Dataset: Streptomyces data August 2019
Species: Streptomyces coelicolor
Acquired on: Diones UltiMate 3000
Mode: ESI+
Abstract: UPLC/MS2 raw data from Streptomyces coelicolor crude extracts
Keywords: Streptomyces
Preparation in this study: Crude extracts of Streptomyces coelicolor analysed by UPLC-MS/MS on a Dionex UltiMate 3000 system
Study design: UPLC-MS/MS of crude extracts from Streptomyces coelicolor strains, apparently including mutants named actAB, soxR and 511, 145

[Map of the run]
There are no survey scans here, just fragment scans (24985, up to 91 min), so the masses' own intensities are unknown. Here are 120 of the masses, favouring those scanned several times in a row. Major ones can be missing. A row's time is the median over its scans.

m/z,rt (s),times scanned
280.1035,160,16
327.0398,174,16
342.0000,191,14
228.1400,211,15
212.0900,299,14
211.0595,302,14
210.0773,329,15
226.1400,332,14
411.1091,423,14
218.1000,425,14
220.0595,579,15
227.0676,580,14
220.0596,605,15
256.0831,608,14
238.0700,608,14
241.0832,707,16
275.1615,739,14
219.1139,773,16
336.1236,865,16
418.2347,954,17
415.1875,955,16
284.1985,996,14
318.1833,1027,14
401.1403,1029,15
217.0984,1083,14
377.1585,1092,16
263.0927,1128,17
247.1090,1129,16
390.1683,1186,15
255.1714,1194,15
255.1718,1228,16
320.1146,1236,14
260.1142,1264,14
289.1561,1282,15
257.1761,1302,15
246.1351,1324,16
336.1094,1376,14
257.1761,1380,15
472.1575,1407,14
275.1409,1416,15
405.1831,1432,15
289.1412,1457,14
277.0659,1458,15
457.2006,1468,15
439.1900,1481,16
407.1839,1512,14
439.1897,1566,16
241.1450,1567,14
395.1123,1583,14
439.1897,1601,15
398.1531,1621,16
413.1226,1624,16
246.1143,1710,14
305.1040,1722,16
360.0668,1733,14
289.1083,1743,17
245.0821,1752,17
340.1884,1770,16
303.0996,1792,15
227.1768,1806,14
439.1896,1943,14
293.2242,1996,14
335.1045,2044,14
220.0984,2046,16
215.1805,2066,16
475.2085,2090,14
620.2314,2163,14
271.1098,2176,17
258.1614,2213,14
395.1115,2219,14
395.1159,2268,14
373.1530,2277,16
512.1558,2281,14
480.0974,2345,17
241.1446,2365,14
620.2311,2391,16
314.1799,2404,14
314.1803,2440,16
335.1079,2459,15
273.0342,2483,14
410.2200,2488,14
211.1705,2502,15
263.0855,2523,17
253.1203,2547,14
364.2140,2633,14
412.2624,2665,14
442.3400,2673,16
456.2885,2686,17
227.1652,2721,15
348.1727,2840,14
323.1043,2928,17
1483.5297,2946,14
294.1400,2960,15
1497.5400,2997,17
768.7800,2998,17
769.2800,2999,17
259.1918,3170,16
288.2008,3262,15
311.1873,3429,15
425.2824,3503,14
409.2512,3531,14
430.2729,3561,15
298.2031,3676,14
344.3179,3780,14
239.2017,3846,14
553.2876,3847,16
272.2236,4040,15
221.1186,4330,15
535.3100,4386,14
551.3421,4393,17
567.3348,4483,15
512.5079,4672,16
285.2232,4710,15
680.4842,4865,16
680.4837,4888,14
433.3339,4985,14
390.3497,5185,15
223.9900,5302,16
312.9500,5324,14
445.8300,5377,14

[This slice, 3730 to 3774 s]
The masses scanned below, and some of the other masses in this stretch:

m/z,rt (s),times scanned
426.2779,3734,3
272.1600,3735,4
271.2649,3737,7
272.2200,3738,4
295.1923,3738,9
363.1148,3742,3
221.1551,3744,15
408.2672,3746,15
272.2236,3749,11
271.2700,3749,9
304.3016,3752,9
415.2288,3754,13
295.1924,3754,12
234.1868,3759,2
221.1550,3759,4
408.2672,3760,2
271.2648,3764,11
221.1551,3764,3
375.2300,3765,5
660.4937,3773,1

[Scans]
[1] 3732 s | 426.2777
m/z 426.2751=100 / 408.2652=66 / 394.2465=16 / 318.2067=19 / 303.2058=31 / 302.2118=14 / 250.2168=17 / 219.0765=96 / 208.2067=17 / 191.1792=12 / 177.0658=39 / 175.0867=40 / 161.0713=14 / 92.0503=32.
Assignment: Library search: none. Formula candidates: C25H36N3O3+ 0.88. The first would be C25H35N3O3 as [M+H]+. Assuming C25H36N3O3+: assigned ions: 408.2652 C25H34N3O2+, 318.2067 C19H28NO3+, 303.2058 C18H27N2O2+, 302.2118 C19H28NO2+, 250.2168 C16H28NO+, 219.0765 C11H11N2O3+, 208.2067 C14H26N+, 191.1792 C14H23+, 177.0658 C9H9N2O2+, 175.0867 C10H11N2O+, 161.0713 C9H9N2O+, 92.0503 C6H6N+. Losses from the precursor: H2O to 408.2652.

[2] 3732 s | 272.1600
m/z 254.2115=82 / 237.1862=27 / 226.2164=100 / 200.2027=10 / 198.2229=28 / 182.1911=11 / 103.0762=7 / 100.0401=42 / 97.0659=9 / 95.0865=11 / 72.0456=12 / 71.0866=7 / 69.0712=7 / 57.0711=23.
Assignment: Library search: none. No formula scored well. Fragments with one fitting formula: 103.0762 C5H11O2+, 100.0401 C4H6NO2+, 97.0659 C6H9O+, 95.0865 C7H11+, 71.0866 C5H11+.

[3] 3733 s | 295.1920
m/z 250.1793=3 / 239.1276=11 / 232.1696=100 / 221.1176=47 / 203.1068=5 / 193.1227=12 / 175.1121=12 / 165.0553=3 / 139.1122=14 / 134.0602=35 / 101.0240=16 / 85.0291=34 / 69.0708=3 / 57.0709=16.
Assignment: C17H27O4+; most likely C17H26O4 as [M+H]+. No structure assigned. (p = 0.90).
Annotated peaks:
57.0709: C4H9+
85.0291: C4H5O2+
101.0240: C4H5O3+
139.1122: C9H15O+
175.1121: C12H15O+
193.1227: C12H17O2+
221.1176: C13H17O3+ loss of C4H10O
239.1276: C13H19O4+ loss of C4H8

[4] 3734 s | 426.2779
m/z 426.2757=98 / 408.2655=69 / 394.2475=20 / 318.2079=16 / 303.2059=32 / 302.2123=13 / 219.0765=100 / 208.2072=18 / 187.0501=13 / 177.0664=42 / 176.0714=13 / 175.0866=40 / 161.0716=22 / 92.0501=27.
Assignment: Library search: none. Formula candidates: C25H36N3O3+ 0.82. The first would be C25H35N3O3 as [M+H]+. Assuming C25H36N3O3+: fragments: 408.2655 C25H34N3O2+, 318.2079 C19H28NO3+, 303.2059 C18H27N2O2+, 302.2123 C19H28NO2+, 219.0765 C11H11N2O3+, 208.2072 C14H26N+, 187.0501 C10H7N2O2+, 177.0664 C9H9N2O2+, 176.0714 C10H10NO2+, 175.0866 C10H11N2O+, 161.0716 C9H9N2O+, 92.0501 C6H6N+. Losses from the precursor: H2O to 408.2655.

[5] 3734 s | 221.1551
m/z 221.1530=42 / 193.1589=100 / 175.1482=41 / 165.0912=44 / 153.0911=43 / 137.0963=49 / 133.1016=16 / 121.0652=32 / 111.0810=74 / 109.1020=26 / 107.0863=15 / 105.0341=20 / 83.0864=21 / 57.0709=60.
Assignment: The ion is C14H21O2+. (p = 1.00).
Annotated peaks:
57.0709: C4H9+
83.0864: C6H11+
105.0341: C7H5O+
107.0863: C8H11+
109.1020: C8H13+
111.0810: C7H11O+
121.0652: C8H9O+
133.1016: C10H13+ loss of C4H8O2
137.0963: C9H13O+ loss of C5H8O
153.0911: C9H13O2+ loss of C5H8
165.0912: C10H13O2+ loss of C4H8
175.1482: C13H19+ loss of CH2O2
193.1589: C13H21O+ loss of CO
221.1530: precursor

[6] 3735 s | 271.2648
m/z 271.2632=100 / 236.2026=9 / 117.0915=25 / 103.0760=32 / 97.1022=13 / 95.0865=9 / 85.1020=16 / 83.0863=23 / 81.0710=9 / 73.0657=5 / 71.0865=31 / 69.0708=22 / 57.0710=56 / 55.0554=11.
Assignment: C17H35O2+; most likely C17H34O2 as [M+H]+. No structure assigned. (p = 0.97).
Annotated peaks:
57.0710: C4H9+
69.0708: C5H9+
71.0865: C5H11+
73.0657: C4H9O+
81.0710: C6H9+
83.0863: C6H11+
85.1020: C6H13+
95.0865: C7H11+
97.1022: C7H13+
103.0760: C5H11O2+
117.0915: C6H13O2+
271.2632: precursor
Structure candidates for C17H34O2 [M+H]+, most likely first:
Methyl hexadecanoate, CCCCCCCCCCCCCCCC(=O)OC 0.38
something else 0.62

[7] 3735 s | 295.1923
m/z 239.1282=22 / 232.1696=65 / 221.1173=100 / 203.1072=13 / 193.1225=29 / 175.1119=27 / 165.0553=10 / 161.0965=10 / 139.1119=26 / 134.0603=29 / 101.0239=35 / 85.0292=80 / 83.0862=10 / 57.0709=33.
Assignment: C17H27O4+; most likely C17H26O4 as [M+H]+. No structure assigned. (p = 0.91).
Annotated peaks:
57.0709: C4H9+
83.0862: C6H11+
85.0292: C4H5O2+
101.0239: C4H5O3+
139.1119: C9H15O+
161.0965: C11H13O+
165.0553: C9H9O3+
175.1119: C12H15O+
193.1225: C12H17O2+
221.1173: C13H17O3+ loss of C4H10O
239.1282: C13H19O4+ loss of C4H8

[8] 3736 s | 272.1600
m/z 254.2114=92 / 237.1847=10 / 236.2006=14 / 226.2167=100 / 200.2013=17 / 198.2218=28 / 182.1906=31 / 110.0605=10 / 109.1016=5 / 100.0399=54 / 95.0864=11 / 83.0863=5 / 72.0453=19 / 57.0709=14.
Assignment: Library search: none. No formula scored well. Fragments with one fitting formula: 110.0605 C6H8NO+, 109.1016 C8H13+, 100.0399 C4H6NO2+, 95.0864 C7H11+, 83.0863 C6H11+, 72.0453 C3H6NO+, 57.0709 C4H9+.

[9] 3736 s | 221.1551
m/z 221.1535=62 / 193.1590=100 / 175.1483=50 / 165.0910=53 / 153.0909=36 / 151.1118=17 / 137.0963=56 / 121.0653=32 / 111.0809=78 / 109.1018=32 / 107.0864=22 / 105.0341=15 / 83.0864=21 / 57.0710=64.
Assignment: The ion is C14H21O2+. (p = 1.00).
Annotated peaks:
57.0710: C4H9+
83.0864: C6H11+
105.0341: C7H5O+
107.0864: C8H11+
109.1018: C8H13+
111.0809: C7H11O+
121.0653: C8H9O+
137.0963: C9H13O+ loss of C5H8O
151.1118: C10H15O+ loss of C4H6O
153.0909: C9H13O2+ loss of C5H8
165.0910: C10H13O2+ loss of C4H8
175.1483: C13H19+ loss of CH2O2
193.1590: C13H21O+ loss of CO
221.1535: precursor

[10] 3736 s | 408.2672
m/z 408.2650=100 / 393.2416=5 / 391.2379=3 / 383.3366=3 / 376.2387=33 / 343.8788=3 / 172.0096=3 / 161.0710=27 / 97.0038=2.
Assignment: Precursor ion composition C25H34N3O2+; no structure assigned.
Annotated peaks:
97.0038: C3HN2O2+
161.0710: C9H9N2O+
376.2387: C24H30N3O+ loss of CH4O
391.2379: C25H31N2O2+ loss of NH3
393.2416: C24H31N3O2+•
408.2650: precursor

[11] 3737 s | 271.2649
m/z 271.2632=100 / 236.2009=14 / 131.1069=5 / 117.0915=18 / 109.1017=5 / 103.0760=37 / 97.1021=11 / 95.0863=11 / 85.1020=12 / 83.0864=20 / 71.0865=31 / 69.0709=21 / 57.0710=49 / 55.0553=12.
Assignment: C17H35O2+; most likely C17H34O2 as [M+H]+. No structure assigned. (p = 0.97). Class: Fatty Acyls.
Annotated peaks:
55.0553: C4H7+
57.0710: C4H9+
69.0709: C5H9+
71.0865: C5H11+
83.0864: C6H11+
85.1020: C6H13+
95.0863: C7H11+
97.1021: C7H13+
103.0760: C5H11O2+
109.1017: C8H13+
117.0915: C6H13O2+
131.1069: C7H15O2+
271.2632: precursor
Structure candidates for C17H34O2 [M+H]+, most likely first:
Methyl hexadecanoate, CCCCCCCCCCCCCCCC(=O)OC 0.38
something else 0.62

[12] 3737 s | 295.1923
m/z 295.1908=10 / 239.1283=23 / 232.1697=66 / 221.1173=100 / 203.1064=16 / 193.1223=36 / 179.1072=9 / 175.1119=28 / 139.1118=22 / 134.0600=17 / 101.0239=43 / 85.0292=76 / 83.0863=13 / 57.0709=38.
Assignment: C17H27O4+; most likely C17H26O4 as [M+H]+. No structure assigned. (p = 0.91).
Annotated peaks:
57.0709: C4H9+
83.0863: C6H11+
85.0292: C4H5O2+
101.0239: C4H5O3+
139.1118: C9H15O+
175.1119: C12H15O+
179.1072: C11H15O2+
193.1223: C12H17O2+
221.1173: C13H17O3+ loss of C4H10O
239.1283: C13H19O4+ loss of C4H8
295.1908: precursor

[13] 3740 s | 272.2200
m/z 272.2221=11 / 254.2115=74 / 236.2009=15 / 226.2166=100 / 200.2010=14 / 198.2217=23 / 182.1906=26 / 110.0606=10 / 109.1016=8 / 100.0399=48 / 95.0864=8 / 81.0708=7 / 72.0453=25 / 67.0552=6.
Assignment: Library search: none. No formula scored well. Fragments with one fitting formula: 72.0453 C3H6NO+, 67.0552 C5H7+.

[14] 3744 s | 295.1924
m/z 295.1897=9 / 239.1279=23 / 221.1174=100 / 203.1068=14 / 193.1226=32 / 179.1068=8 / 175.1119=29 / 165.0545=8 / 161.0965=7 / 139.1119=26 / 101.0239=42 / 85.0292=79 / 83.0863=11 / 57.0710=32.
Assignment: C17H27O4+; most likely C17H26O4 as [M+H]+. No structure assigned. (p = 0.88).
Annotated peaks:
57.0710: C4H9+
83.0863: C6H11+
85.0292: C4H5O2+
101.0239: C4H5O3+
139.1119: C9H15O+
161.0965: C11H13O+
165.0545: C9H9O3+
175.1119: C12H15O+
179.1068: C11H15O2+
193.1226: C12H17O2+
221.1174: C13H17O3+ loss of C4H10O
239.1279: C13H19O4+ loss of C4H8
295.1897: precursor

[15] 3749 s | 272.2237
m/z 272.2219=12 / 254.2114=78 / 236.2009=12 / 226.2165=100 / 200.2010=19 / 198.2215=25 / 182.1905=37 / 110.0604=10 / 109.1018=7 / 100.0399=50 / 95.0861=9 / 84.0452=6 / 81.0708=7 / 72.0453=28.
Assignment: C15H30NO3+; most likely C15H29NO3 as [M+H]+. No structure assigned. (p = 0.81).
Annotated peaks:
72.0453: C3H6NO+
81.0708: C6H9+
84.0452: C4H6NO+
95.0861: C7H11+
100.0399: C4H6NO2+
109.1018: C8H13+
110.0604: C6H8NO+
182.1905: C12H24N+ loss of C3H6O3
198.2215: C13H28N+ loss of C2H2O3
200.2010: C12H26NO+ loss of C3H4O2
226.2165: C14H28NO+ loss of CH2O2
236.2009: C15H26NO+ loss of 2 H2O
254.2114: C15H28NO2+ loss of H2O
272.2219: precursor

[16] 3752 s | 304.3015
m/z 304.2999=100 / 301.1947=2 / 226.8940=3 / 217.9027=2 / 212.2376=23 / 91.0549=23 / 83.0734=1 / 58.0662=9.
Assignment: The ion is C21H38N+. (p = 1.00). Class: Benzene and substituted derivatives.
Annotated peaks:
58.0662: C3H8N+
91.0549: C7H7+
212.2376: C14H30N+ loss of C7H8
304.2999: precursor

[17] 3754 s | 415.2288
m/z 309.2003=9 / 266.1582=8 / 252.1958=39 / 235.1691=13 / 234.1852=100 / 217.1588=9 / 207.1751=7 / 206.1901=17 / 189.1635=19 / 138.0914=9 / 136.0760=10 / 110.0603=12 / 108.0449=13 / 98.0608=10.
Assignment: Tentative composition C20H35N2O5S+. (p = 0.71).
Annotated peaks:
98.0608: C5H8NO+
108.0449: C6H6NO+
110.0603: C6H8NO+
136.0760: C8H10NO+
138.0914: C8H12NO+
189.1635: C14H21+
206.1901: C14H24N+
207.1751: C14H23O+
217.1588: C15H21O+
234.1852: C15H24NO+
235.1691: C15H23O2+
252.1958: C15H26NO2+
266.1582: C15H24NOS+
309.2003: C17H29N2OS+

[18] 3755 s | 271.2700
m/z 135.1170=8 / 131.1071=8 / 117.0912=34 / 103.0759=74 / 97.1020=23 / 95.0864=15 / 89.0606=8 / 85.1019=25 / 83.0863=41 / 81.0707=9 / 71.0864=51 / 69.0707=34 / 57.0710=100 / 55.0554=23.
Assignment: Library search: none. No formula scored well. Fragments with one fitting formula: 71.0864 C5H11+, 69.0707 C5H9+, 57.0710 C4H9+.

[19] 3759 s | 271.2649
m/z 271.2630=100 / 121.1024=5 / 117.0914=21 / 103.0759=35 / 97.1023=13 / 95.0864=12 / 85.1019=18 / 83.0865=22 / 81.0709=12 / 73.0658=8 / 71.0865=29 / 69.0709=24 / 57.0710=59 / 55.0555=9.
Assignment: C17H35O2+; most likely C17H34O2 as [M+H]+. No structure assigned. (p = 0.98). Class: Fatty Acyls.
Annotated peaks:
57.0710: C4H9+
69.0709: C5H9+
71.0865: C5H11+
73.0658: C4H9O+
81.0709: C6H9+
83.0865: C6H11+
85.1019: C6H13+
95.0864: C7H11+
97.1023: C7H13+
103.0759: C5H11O2+
117.0914: C6H13O2+
121.1024: C9H13+
271.2630: precursor
Structure candidates for C17H34O2 [M+H]+, most likely first:
Methyl hexadecanoate, CCCCCCCCCCCCCCCC(=O)OC 0.38
something else 0.62

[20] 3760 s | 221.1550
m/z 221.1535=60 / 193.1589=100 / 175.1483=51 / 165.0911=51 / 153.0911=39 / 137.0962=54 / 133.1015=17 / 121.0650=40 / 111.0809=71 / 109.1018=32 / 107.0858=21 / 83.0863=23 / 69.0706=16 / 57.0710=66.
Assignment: The ion is C14H21O2+. (p = 1.00).
Annotated peaks:
57.0710: C4H9+
69.0706: C5H9+
83.0863: C6H11+
107.0858: C8H11+
109.1018: C8H13+
111.0809: C7H11O+
121.0650: C8H9O+
133.1015: C10H13+ loss of C4H8O2
137.0962: C9H13O+ loss of C5H8O
153.0911: C9H13O2+ loss of C5H8
165.0911: C10H13O2+ loss of C4H8
175.1483: C13H19+ loss of CH2O2
193.1589: C13H21O+ loss of CO
221.1535: precursor

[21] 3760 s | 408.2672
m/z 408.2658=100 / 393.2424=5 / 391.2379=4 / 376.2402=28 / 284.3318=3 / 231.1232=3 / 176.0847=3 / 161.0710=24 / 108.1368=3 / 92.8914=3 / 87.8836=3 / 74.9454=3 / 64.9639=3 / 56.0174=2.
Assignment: C25H34N3O2+; most likely C25H33N3O2 as [M+H]+. No structure assigned. A better scan would help confirm this. (p = 0.71).
Annotated peaks:
161.0710: C9H9N2O+
376.2402: C24H30N3O+ loss of CH4O
391.2379: C25H31N2O2+ loss of NH3
393.2424: C24H31N3O2+•
408.2658: precursor
Structure candidates for C25H33N3O2 [M+H]+, most likely first:
Premarineosin A, COC1=CC(c2ccc[nH]2)=NC12OC(C)CC1CCCCCCCc3ccc([nH]3)C12 0.27
COC1=CC(c2ccc[nH]2)=NC1=Cc1ccc(CCCCCCCCCC(C)=O)[nH]1 0.05
something else 0.68

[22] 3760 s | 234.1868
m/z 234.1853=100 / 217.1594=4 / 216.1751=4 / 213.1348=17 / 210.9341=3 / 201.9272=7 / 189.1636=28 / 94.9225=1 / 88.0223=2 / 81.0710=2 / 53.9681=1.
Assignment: The ion is C15H24NO+. (p = 1.00).
Annotated peaks:
81.0710: C6H9+
189.1636: C14H21+ loss of CH3NO
216.1751: C15H22N+ loss of H2O
217.1594: C15H21O+ loss of NH3
234.1853: precursor

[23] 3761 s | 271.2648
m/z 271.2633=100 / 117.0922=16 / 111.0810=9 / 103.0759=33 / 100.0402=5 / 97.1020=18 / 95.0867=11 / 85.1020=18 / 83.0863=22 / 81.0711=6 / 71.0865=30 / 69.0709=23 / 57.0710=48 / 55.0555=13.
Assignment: C17H35O2+; most likely C17H34O2 as [M+H]+. No structure assigned. (p = 0.98). Class: Fatty Acyls.
Annotated peaks:
57.0710: C4H9+
69.0709: C5H9+
71.0865: C5H11+
81.0711: C6H9+
83.0863: C6H11+
85.1020: C6H13+
95.0867: C7H11+
97.1020: C7H13+
103.0759: C5H11O2+
111.0810: C7H11O+
117.0922: C6H13O2+
271.2633: precursor
Structure candidates for C17H34O2 [M+H]+, most likely first:
Methyl hexadecanoate, CCCCCCCCCCCCCCCC(=O)OC 0.38
something else 0.62

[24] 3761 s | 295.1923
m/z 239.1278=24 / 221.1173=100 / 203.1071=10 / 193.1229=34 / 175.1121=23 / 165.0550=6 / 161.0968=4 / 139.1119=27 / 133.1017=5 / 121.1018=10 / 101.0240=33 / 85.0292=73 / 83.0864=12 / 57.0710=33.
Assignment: C17H27O4+; most likely C17H26O4 as [M+H]+. No structure assigned. (p = 0.88).
Annotated peaks:
57.0710: C4H9+
83.0864: C6H11+
85.0292: C4H5O2+
101.0240: C4H5O3+
121.1018: C9H13+
133.1017: C10H13+
139.1119: C9H15O+
161.0968: C11H13O+
165.0550: C9H9O3+
175.1121: C12H15O+
193.1229: C12H17O2+
221.1173: C13H17O3+ loss of C4H10O
239.1278: C13H19O4+ loss of C4H8

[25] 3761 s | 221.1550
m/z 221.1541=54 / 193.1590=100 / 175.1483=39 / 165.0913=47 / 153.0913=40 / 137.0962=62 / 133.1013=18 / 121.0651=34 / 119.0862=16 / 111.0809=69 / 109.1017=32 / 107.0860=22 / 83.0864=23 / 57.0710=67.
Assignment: The ion is C14H21O2+. (p = 1.00).
Annotated peaks:
57.0710: C4H9+
83.0864: C6H11+
107.0860: C8H11+
109.1017: C8H13+
111.0809: C7H11O+
119.0862: C9H11+
121.0651: C8H9O+
133.1013: C10H13+ loss of C4H8O2
137.0962: C9H13O+ loss of C5H8O
153.0913: C9H13O2+ loss of C5H8
165.0913: C10H13O2+ loss of C4H8
175.1483: C13H19+ loss of CH2O2
193.1590: C13H21O+ loss of CO
221.1541: precursor

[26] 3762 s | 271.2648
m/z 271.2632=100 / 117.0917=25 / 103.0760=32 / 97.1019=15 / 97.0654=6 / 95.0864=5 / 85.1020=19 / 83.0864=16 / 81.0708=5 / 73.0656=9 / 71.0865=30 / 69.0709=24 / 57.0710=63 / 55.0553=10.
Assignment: C17H35O2+; most likely C17H34O2 as [M+H]+. No structure assigned. (p = 0.98). Class: Fatty Acyls.
Annotated peaks:
55.0553: C4H7+
57.0710: C4H9+
69.0709: C5H9+
71.0865: C5H11+
73.0656: C4H9O+
81.0708: C6H9+
83.0864: C6H11+
85.1020: C6H13+
95.0864: C7H11+
97.0654: C6H9O+
97.1019: C7H13+
103.0760: C5H11O2+
117.0917: C6H13O2+
271.2632: precursor
Structure candidates for C17H34O2 [M+H]+, most likely first:
Methyl hexadecanoate, CCCCCCCCCCCCCCCC(=O)OC 0.38
something else 0.62

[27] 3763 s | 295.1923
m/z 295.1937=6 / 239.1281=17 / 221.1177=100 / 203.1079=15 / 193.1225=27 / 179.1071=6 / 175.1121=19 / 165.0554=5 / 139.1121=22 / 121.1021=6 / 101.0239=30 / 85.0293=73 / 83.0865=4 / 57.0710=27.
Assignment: C17H27O4+; most likely C17H26O4 as [M+H]+. No structure assigned. (p = 0.87).
Annotated peaks:
57.0710: C4H9+
85.0293: C4H5O2+
101.0239: C4H5O3+
121.1021: C9H13+
139.1121: C9H15O+
165.0554: C9H9O3+
175.1121: C12H15O+
179.1071: C11H15O2+
193.1225: C12H17O2+
221.1177: C13H17O3+ loss of C4H10O
239.1281: C13H19O4+ loss of C4H8
295.1937: precursor

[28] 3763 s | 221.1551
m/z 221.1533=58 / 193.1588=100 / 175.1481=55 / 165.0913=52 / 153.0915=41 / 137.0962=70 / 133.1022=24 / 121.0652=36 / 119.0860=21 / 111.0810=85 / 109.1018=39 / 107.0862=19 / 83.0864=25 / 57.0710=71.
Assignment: The ion is C14H21O2+. (p = 1.00).
Annotated peaks:
57.0710: C4H9+
83.0864: C6H11+
107.0862: C8H11+
109.1018: C8H13+
111.0810: C7H11O+
119.0860: C9H11+
121.0652: C8H9O+
133.1022: C10H13+ loss of C4H8O2
137.0962: C9H13O+ loss of C5H8O
153.0915: C9H13O2+ loss of C5H8
165.0913: C10H13O2+ loss of C4H8
175.1481: C13H19+ loss of CH2O2
193.1588: C13H21O+ loss of CO
221.1533: precursor

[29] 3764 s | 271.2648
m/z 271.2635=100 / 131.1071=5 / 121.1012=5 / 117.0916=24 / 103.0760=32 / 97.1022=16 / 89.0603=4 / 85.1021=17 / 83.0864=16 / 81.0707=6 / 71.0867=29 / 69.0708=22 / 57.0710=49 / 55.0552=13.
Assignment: C17H35O2+; most likely C17H34O2 as [M+H]+. No structure assigned. (p = 0.98). Class: Fatty Acyls.
Annotated peaks:
55.0552: C4H7+
57.0710: C4H9+
69.0708: C5H9+
71.0867: C5H11+
81.0707: C6H9+
83.0864: C6H11+
85.1021: C6H13+
97.1022: C7H13+
103.0760: C5H11O2+
117.0916: C6H13O2+
121.1012: C9H13+
131.1071: C7H15O2+
271.2635: precursor
Structure candidates for C17H34O2 [M+H]+, most likely first:
Methyl hexadecanoate, CCCCCCCCCCCCCCCC(=O)OC 0.38
something else 0.62

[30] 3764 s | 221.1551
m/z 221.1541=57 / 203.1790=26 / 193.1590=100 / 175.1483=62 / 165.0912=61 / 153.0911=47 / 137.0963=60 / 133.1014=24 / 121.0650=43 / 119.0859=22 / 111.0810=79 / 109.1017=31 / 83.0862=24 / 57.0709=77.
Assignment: The ion is C14H21O2+. (p = 1.00).
Annotated peaks:
57.0709: C4H9+
83.0862: C6H11+
109.1017: C8H13+
111.0810: C7H11O+
119.0859: C9H11+
121.0650: C8H9O+
133.1014: C10H13+ loss of C4H8O2
137.0963: C9H13O+ loss of C5H8O
153.0911: C9H13O2+ loss of C5H8
165.0912: C10H13O2+ loss of C4H8
175.1483: C13H19+ loss of CH2O2
193.1590: C13H21O+ loss of CO
221.1541: precursor

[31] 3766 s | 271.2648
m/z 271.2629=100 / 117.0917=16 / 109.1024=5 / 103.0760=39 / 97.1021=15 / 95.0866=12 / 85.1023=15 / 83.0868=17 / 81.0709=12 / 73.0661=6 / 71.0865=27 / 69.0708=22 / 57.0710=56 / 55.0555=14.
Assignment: C17H35O2+; most likely C17H34O2 as [M+H]+. No structure assigned. (p = 0.98). Class: Fatty Acyls.
Annotated peaks:
57.0710: C4H9+
69.0708: C5H9+
71.0865: C5H11+
81.0709: C6H9+
85.1023: C6H13+
95.0866: C7H11+
97.1021: C7H13+
103.0760: C5H11O2+
109.1024: C8H13+
117.0917: C6H13O2+
271.2629: precursor
Structure candidates for C17H34O2 [M+H]+, most likely first:
Methyl hexadecanoate, CCCCCCCCCCCCCCCC(=O)OC 0.38
something else 0.62

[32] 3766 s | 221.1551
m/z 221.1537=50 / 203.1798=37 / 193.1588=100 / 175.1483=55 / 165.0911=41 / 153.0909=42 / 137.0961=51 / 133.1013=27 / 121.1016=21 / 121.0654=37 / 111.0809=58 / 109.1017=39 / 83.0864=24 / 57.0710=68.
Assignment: The ion is C14H21O2+. (p = 1.00).
Annotated peaks:
57.0710: C4H9+
83.0864: C6H11+
109.1017: C8H13+
111.0809: C7H11O+
121.0654: C8H9O+
121.1016: C9H13+
133.1013: C10H13+ loss of C4H8O2
137.0961: C9H13O+ loss of C5H8O
153.0909: C9H13O2+ loss of C5H8
165.0911: C10H13O2+ loss of C4H8
175.1483: C13H19+ loss of CH2O2
193.1588: C13H21O+ loss of CO
221.1537: precursor

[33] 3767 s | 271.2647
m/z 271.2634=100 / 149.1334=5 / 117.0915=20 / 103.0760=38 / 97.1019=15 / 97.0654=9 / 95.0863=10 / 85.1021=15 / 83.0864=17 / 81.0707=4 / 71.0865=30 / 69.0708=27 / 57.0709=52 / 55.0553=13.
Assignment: C17H35O2+; most likely C17H34O2 as [M+H]+. No structure assigned. (p = 0.98). Class: Fatty Acyls.
Annotated peaks:
55.0553: C4H7+
57.0709: C4H9+
69.0708: C5H9+
71.0865: C5H11+
81.0707: C6H9+
83.0864: C6H11+
85.1021: C6H13+
95.0863: C7H11+
97.0654: C6H9O+
97.1019: C7H13+
103.0760: C5H11O2+
117.0915: C6H13O2+
149.1334: C11H17+
271.2634: precursor
Structure candidates for C17H34O2 [M+H]+, most likely first:
Methyl hexadecanoate, CCCCCCCCCCCCCCCC(=O)OC 0.38
something else 0.62

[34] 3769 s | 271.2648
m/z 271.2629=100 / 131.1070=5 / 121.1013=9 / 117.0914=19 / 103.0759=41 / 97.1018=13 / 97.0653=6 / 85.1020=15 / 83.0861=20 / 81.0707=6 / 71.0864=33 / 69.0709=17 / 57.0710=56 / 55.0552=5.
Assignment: C17H35O2+; most likely C17H34O2 as [M+H]+. No structure assigned. (p = 0.98). Class: Fatty Acyls.
Annotated peaks:
55.0552: C4H7+
57.0710: C4H9+
69.0709: C5H9+
71.0864: C5H11+
81.0707: C6H9+
83.0861: C6H11+
85.1020: C6H13+
97.0653: C6H9O+
97.1018: C7H13+
103.0759: C5H11O2+
117.0914: C6H13O2+
121.1013: C9H13+
131.1070: C7H15O2+
271.2629: precursor
Structure candidates for C17H34O2 [M+H]+, most likely first:
Methyl hexadecanoate, CCCCCCCCCCCCCCCC(=O)OC 0.38
something else 0.62

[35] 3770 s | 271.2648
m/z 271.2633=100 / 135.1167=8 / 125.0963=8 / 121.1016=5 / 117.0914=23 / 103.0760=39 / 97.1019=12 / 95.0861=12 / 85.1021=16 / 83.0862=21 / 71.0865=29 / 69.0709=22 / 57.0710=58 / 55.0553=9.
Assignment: C17H35O2+; most likely C17H34O2 as [M+H]+. No structure assigned. (p = 0.98). Class: Fatty Acyls.
Annotated peaks:
55.0553: C4H7+
57.0710: C4H9+
69.0709: C5H9+
71.0865: C5H11+
83.0862: C6H11+
85.1021: C6H13+
95.0861: C7H11+
97.1019: C7H13+
103.0760: C5H11O2+
117.0914: C6H13O2+
121.1016: C9H13+
125.0963: C8H13O+
135.1167: C10H15+
271.2633: precursor
Structure candidates for C17H34O2 [M+H]+, most likely first:
Methyl hexadecanoate, CCCCCCCCCCCCCCCC(=O)OC 0.38
something else 0.62

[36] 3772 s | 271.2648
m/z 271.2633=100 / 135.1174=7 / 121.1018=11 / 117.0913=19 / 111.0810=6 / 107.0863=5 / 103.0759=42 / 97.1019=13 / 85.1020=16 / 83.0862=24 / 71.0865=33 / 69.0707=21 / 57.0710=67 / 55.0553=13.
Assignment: C17H35O2+; most likely C17H34O2 as [M+H]+. No structure assigned. (p = 0.98). Class: Fatty Acyls.
Annotated peaks:
55.0553: C4H7+
57.0710: C4H9+
69.0707: C5H9+
71.0865: C5H11+
83.0862: C6H11+
85.1020: C6H13+
97.1019: C7H13+
103.0759: C5H11O2+
107.0863: C8H11+
111.0810: C7H11O+
117.0913: C6H13O2+
121.1018: C9H13+
135.1174: C10H15+
271.2633: precursor
Structure candidates for C17H34O2 [M+H]+, most likely first:
Methyl hexadecanoate, CCCCCCCCCCCCCCCC(=O)OC 0.38
something else 0.62

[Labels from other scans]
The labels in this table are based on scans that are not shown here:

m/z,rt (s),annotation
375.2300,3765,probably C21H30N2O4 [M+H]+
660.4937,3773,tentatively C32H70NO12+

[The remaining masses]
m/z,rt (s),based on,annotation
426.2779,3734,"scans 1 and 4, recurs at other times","unlabelled (perhaps background, or a peak's tail)"
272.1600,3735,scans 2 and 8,unlabelled
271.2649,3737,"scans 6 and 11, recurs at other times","probably C17H34O2 [M+H]+ (perhaps background, or a peak's tail)"
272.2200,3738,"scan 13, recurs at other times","unlabelled (perhaps background, or a peak's tail)"
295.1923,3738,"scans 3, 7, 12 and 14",probably C17H26O4 [M+H]+
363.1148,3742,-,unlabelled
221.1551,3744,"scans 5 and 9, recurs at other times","C14H21O2+ (perhaps background, or a peak's tail)"
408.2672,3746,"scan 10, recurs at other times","C25H34N3O2+ (perhaps background, or a peak's tail)"
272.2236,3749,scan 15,probably C15H29NO3 [M+H]+
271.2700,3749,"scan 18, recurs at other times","unlabelled (perhaps background, or a peak's tail)"
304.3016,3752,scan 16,C21H38N+
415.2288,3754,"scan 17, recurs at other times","tentatively C20H35N2O5S+ (perhaps background, or a peak's tail)"
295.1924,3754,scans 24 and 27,probably C17H26O4 [M+H]+
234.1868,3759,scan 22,C15H24NO+
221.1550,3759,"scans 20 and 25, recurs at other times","C14H21O2+ (perhaps background, or a peak's tail)"
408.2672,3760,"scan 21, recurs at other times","probably C25H33N3O2 [M+H]+ (perhaps background, or a peak's tail)"
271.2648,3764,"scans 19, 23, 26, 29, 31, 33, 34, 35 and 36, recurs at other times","probably C17H34O2 [M+H]+ (perhaps background, or a peak's tail)"
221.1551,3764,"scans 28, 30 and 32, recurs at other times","C14H21O2+ (perhaps background, or a peak's tail)"